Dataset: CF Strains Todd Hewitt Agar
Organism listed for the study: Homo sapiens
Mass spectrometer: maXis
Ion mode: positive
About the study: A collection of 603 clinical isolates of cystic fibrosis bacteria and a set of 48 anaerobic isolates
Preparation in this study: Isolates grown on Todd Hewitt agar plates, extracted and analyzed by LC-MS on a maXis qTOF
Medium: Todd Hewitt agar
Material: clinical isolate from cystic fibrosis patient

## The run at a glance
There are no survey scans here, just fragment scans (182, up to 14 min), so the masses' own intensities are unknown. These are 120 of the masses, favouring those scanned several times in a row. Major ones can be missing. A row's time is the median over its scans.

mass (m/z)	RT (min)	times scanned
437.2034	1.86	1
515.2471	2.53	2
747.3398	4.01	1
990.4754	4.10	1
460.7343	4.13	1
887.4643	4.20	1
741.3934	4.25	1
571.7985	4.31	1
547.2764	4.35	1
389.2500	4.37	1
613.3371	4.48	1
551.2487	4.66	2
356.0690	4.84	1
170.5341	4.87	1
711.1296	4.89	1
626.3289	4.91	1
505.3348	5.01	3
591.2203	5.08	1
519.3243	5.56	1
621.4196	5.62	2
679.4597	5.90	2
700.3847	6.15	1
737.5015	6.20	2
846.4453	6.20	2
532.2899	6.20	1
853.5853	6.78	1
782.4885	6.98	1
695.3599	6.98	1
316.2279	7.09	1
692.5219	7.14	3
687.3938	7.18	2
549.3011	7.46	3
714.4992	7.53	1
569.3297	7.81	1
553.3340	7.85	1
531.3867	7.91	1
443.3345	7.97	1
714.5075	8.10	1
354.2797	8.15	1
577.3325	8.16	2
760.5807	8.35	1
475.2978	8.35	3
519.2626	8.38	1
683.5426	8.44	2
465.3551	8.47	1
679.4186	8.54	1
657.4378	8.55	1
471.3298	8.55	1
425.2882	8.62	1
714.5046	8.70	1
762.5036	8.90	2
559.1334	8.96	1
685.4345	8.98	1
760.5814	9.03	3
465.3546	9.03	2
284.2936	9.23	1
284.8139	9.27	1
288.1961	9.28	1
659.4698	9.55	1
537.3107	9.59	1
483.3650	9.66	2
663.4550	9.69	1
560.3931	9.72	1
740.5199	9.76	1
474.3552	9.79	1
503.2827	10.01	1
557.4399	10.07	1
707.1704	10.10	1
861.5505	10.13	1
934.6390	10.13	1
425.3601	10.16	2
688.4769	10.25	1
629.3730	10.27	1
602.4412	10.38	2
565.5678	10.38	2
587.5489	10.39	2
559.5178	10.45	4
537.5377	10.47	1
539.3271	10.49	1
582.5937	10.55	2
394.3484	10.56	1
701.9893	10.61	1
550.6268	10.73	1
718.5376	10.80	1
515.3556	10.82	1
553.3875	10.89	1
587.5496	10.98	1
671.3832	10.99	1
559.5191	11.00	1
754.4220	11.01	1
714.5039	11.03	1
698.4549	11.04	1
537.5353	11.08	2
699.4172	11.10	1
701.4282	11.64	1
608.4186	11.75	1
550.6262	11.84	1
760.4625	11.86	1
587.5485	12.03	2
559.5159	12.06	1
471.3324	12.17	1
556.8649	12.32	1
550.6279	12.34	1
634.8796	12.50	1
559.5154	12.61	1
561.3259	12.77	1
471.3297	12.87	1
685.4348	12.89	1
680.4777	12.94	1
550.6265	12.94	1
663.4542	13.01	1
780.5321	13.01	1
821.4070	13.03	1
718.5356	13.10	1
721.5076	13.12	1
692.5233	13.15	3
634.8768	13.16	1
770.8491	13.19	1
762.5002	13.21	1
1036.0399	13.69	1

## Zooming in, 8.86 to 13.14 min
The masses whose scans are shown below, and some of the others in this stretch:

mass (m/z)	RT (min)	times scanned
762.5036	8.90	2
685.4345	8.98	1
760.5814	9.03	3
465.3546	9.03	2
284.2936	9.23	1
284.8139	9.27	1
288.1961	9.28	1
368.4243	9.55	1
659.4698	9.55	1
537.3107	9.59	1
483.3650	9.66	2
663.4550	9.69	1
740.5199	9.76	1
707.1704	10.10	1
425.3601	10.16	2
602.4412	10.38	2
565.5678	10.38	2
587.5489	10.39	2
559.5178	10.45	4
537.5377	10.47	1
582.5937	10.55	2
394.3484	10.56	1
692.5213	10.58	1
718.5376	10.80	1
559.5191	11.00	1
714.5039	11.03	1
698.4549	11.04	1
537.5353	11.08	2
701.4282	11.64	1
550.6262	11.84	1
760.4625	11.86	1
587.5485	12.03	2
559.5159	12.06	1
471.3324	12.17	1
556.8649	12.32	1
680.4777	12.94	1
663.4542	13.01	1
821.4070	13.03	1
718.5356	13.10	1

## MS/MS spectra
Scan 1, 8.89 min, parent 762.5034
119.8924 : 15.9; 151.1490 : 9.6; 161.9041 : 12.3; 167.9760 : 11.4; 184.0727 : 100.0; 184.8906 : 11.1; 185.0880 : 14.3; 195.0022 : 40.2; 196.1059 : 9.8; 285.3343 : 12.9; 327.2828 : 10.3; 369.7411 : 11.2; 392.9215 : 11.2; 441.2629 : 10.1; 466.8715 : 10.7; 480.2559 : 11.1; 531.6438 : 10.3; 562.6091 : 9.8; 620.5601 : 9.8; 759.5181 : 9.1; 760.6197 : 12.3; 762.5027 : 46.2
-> Precursor ion composition C43H73NO8P+; no structure assigned.
Assigned peaks:
- 762.5027 = C43H73NO8P+ precursor
- 184.0727 = C5H15NO4P+
- 151.1490 = C11H19+

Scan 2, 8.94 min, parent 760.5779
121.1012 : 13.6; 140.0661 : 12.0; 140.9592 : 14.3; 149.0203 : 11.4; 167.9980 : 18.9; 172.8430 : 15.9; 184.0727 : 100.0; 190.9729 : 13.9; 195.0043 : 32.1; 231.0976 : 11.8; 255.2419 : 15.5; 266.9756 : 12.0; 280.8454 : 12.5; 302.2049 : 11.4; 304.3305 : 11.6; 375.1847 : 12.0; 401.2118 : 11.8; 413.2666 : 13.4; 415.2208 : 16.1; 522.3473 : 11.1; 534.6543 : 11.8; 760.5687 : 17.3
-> A weak lead: PC 34:1, C42H82NO8P, [M+H]+. This scan alone may not settle the call.
Assigned peaks:
- 415.2208 = C21H36O6P+
- 231.0976 = C7H20O6P+
- 195.0043 = C5H8O6P+
- 190.9729 = C5H4O6P+
- 184.0727 = C5H15NO4P+
- 140.9592 = CH2O6P+
- 121.1012 = C9H13+

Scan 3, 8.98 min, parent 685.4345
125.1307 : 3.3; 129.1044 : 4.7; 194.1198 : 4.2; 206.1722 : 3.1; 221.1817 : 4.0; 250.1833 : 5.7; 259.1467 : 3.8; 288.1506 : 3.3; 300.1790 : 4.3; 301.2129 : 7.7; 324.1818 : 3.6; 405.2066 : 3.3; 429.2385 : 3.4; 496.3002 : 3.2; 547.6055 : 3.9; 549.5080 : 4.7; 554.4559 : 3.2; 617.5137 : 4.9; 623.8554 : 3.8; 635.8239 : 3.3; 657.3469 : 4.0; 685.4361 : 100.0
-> Ion formula C42H63NaO4P+; adduct and structure open. This ion alone may not settle the call.

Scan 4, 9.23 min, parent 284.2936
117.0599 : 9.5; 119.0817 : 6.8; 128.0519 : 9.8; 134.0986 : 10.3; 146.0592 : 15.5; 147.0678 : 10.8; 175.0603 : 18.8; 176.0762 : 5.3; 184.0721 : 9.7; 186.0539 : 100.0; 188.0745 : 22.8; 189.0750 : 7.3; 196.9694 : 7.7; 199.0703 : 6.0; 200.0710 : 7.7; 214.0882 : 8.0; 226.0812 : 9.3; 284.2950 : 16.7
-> Ion formula probably C18H38NO+. This scan alone may not settle the call. Much of the strong signal is not assigned to this ion.

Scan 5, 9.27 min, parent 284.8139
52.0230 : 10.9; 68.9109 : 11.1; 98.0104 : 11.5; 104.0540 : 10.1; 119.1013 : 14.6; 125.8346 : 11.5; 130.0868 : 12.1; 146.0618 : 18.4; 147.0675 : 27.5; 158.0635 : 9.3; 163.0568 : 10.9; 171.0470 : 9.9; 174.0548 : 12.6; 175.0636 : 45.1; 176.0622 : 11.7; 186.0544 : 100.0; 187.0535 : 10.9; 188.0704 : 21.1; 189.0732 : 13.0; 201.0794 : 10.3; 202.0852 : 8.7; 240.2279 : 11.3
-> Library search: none. No formula scored well.

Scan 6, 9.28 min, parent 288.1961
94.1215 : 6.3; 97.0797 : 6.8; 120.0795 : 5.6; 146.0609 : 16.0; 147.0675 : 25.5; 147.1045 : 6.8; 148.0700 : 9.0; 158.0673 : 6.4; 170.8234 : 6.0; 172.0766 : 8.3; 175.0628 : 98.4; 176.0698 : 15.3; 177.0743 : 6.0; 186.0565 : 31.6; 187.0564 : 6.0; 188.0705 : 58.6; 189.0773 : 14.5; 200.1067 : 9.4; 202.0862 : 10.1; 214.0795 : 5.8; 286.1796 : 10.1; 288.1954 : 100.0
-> Ion formula C18H26NO2+; adduct and structure open. Class: Quinolines and derivatives.
Assigned peaks:
- 288.1954 = C18H26NO2+ precursor
- 202.0862 = C12H12NO2+ (loss of C6H14)
- 200.1067 = C13H14NO+ (loss of C5H12O)
- 188.0705 = C11H10NO2+
- 176.0698 = C10H10NO2+
- 172.0766 = C11H10NO+
- 120.0795 = C8H10N+

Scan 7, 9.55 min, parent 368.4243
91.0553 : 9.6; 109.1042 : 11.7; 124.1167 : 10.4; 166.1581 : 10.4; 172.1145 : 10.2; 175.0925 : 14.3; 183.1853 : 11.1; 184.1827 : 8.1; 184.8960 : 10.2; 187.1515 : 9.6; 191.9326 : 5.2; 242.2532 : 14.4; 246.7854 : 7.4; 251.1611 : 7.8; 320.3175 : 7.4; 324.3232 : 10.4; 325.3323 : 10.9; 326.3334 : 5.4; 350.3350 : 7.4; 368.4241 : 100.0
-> Ion formula probably C25H54N+. This scan alone may not settle the call.

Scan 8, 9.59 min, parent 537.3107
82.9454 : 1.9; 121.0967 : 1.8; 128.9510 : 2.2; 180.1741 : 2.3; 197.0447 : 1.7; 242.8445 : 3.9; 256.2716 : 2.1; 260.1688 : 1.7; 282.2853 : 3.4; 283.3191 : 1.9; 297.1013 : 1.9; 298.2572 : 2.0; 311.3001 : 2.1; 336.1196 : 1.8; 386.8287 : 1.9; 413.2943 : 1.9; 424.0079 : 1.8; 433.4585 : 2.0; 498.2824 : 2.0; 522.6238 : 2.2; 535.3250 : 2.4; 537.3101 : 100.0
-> Ion formula probably C31H47NaO4P+. This ion alone may not settle the call.

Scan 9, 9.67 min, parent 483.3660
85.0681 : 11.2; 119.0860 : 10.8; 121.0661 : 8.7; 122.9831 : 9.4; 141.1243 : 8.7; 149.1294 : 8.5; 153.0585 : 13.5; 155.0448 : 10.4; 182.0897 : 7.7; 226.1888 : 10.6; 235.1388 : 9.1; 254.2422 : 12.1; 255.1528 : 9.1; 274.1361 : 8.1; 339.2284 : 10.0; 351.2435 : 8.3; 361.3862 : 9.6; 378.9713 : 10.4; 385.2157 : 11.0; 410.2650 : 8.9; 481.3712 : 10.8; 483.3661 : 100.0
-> Ion formula probably C26H52NaO6+. This ion alone may not settle the call.

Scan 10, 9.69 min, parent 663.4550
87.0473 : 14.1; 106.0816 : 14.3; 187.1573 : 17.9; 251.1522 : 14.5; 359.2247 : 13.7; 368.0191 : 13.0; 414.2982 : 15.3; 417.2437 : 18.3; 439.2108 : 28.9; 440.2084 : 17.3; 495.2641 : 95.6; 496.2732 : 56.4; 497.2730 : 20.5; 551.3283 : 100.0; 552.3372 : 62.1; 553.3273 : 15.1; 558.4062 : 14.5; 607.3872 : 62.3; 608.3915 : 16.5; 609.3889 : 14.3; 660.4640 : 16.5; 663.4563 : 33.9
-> [M+H]+ of C42H63O4P; best candidate, uncertain: Tris(2,4-di-tert-butylphenyl)phosphate, CC(C)(C)c1ccc(OP(=O)(Oc2ccc(C(C)(C)C)cc2C(C)(C)C)Oc2ccc(C(C)(C)C)cc2C(C)(C)C)c(C(C)(C)C)c1.
Assigned peaks:
- 663.4563 = C42H64O4P+ precursor
- 607.3872 = C38H56O4P+ (loss of C4H8)
- 551.3283 = C34H48O4P+
- 495.2641 = C30H40O4P+
Structure candidates for C42H63O4P [M+H]+, most likely first:
- Tris(2,4-di-tert-butylphenyl)phosphate, CC(C)(C)c1ccc(OP(=O)(Oc2ccc(C(C)(C)C)cc2C(C)(C)C)Oc2ccc(C(C)(C)C)cc2C(C)(C)C)c(C(C)(C)C)c1 0.52
- tris(2,6-ditert-butylphenyl) phosphate, CC(C)(C)c1cccc(C(C)(C)C)c1OP(=O)(Oc1c(C(C)(C)C)cccc1C(C)(C)C)Oc1c(C(C)(C)C)cccc1C(C)(C)C 0.07
- other 0.41

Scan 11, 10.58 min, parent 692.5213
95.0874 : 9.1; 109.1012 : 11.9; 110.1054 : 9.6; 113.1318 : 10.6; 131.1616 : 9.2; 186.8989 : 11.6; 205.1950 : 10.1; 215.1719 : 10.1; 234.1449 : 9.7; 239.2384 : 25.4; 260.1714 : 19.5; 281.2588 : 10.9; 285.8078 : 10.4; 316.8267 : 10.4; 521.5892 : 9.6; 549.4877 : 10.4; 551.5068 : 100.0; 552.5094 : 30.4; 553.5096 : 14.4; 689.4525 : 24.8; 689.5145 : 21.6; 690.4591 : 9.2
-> Fragments are those of a phosphatidylethanolamine. Mass fits PE 32:0, C37H74NO8P, as [M+H]+. Sum composition; the individual chains are not resolved.
Assigned peaks:
- 549.4877 = C35H65O4+
- 205.1950 = C15H25+
- 113.1318 = C8H17+
- 109.1012 = C8H13+

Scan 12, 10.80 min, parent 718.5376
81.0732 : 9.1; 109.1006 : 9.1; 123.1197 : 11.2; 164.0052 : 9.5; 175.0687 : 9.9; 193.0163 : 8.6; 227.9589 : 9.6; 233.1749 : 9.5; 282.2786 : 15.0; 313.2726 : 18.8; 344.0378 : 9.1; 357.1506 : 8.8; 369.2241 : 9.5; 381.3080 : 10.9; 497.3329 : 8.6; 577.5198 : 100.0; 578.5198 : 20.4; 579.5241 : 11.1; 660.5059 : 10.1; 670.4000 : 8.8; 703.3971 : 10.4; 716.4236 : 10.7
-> PE 34:1, C39H76NO8P, [M+H]+; phosphatidylethanolamine by its class-specific fragments.
Assigned peaks:
- 577.5198 = C37H69O4+
- 313.2726 = C19H37O3+
- 282.2786 = C18H36NO+
- 233.1749 = C12H25O4+
- 109.1006 = C8H13+

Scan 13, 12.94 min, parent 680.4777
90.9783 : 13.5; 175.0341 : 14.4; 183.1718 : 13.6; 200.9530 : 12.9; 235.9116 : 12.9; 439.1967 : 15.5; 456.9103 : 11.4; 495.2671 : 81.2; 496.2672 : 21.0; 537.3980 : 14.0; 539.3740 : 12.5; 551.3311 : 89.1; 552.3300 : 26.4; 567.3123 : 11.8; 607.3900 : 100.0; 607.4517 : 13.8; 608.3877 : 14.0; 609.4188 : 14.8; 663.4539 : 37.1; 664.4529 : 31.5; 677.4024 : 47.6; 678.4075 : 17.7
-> Likely Tris(2,4-di-tert-butylphenyl)phosphate, CC(C)(C)c1ccc(OP(=O)(Oc2ccc(C(C)(C)C)cc2C(C)(C)C)Oc2ccc(C(C)(C)C)cc2C(C)(C)C)c(C(C)(C)C)c1 (C42H63O4P, [M+NH4]+).
Assigned peaks:
- 663.4539 = C42H64O4P+ (loss of NH3)
- 608.3877 = C37H55NO4P+ (loss of C5H12)
- 607.3900 = C38H56O4P+ (loss of C4H11N)
- 551.3311 = C34H48O4P+
- 495.2671 = C30H40O4P+
Structure candidates for C42H63O4P [M+NH4]+, most likely first:
- Tris(2,4-di-tert-butylphenyl)phosphate, CC(C)(C)c1ccc(OP(=O)(Oc2ccc(C(C)(C)C)cc2C(C)(C)C)Oc2ccc(C(C)(C)C)cc2C(C)(C)C)c(C(C)(C)C)c1 0.79
- other 0.21

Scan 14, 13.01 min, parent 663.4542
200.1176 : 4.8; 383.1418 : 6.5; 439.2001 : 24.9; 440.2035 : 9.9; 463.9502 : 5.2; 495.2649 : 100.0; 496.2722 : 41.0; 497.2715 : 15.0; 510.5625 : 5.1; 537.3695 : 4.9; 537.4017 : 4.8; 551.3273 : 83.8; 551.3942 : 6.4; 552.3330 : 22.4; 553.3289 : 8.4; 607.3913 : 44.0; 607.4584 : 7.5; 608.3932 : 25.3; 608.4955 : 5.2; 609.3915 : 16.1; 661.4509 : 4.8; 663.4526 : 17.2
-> Appears at about the same time as scan 13, and together they fit one molecule, C42H63O4P, as [M+NH4]+ there and [M+H]+ here. C42H63O4P, [M+H]+: Tris(2,4-di-tert-butylphenyl)phosphate or an isomer (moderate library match). CC(C)(C)c1ccc(OP(=O)(Oc2ccc(C(C)(C)C)cc2C(C)(C)C)Oc2ccc(C(C)(C)C)cc2C(C)(C)C)c(C(C)(C)C)c1.
Assigned peaks:
- 607.3913 = C38H56O4P+ (loss of C4H8)
- 551.3273 = C34H48O4P+
- 495.2649 = C30H40O4P+
- 439.2001 = C26H32O4P+
- 383.1418 = C22H24O4P+

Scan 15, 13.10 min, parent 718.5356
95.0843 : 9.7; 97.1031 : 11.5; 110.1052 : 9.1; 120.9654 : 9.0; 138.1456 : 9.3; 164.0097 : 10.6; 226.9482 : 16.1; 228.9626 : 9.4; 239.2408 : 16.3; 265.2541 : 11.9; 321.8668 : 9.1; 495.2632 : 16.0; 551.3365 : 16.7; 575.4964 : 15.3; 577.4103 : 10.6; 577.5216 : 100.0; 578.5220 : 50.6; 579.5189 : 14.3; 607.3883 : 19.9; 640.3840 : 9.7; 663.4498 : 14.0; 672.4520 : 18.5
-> Lipid: PE 34:1 (C39H76NO8P, [M+H]+).
Assigned peaks:
- 578.5220 = C33H73NO4P+
- 577.5216 = C37H69O4+
- 164.0097 = C4H7NO4P+
- 95.0843 = C7H11+

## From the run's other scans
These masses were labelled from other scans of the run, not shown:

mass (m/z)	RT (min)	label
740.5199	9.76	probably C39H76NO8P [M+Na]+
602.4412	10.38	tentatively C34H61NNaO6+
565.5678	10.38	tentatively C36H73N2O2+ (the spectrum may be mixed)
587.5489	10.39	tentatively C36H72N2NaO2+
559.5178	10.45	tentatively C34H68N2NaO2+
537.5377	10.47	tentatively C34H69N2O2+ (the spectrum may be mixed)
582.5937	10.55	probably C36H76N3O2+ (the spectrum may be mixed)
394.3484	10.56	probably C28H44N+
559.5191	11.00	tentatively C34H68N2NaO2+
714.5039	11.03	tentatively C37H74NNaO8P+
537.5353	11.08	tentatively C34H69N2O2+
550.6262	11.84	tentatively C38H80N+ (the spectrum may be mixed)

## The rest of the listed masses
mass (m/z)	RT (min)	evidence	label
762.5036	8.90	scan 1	C43H73NO8P+
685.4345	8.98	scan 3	probably C42H63NaO4P+
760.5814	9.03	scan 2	tentatively PC 34:1, C42H82NO8P [M+H]+
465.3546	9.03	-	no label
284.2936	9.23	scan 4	tentatively C18H38NO+ (the spectrum may be mixed)
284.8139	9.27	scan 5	no label
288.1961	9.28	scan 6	C18H26NO2+
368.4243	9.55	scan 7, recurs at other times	tentatively C25H54N+ (perhaps background, or a peak's tail)
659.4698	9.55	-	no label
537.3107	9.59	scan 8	tentatively C31H47NaO4P+
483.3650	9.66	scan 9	tentatively C26H52NaO6+
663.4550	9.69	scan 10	tentatively Tris(2,4-di-tert-butylphenyl)phosphate, C42H63O4P [M+H]+, usually a lab contaminant
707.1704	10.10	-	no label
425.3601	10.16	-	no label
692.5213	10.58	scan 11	PE 32:0, C37H74NO8P [M+H]+
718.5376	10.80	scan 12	PE 34:1, C39H76NO8P [M+H]+
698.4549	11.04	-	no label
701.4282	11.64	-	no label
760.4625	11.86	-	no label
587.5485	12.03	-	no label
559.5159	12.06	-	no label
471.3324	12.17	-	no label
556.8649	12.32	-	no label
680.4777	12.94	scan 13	likely Tris(2,4-di-tert-butylphenyl)phosphate, C42H63O4P [M+NH4]+, usually a lab contaminant
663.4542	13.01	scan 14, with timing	probably [M+H]+ of the molecule that gives 680.4777 (likely Tris(2,4-di-tert-butylphenyl)phosphate), usually a lab contaminant
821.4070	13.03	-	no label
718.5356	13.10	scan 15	PE 34:1, C39H76NO8P [M+H]+

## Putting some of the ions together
- At 12.94 min, 2 masses probably come from one molecule, likely Tris(2,4-di-tert-butylphenyl)phosphate (C42H63O4P), usually a lab contaminant: 680.4777 [M+NH4]+ and 663.4542 [M+H]+.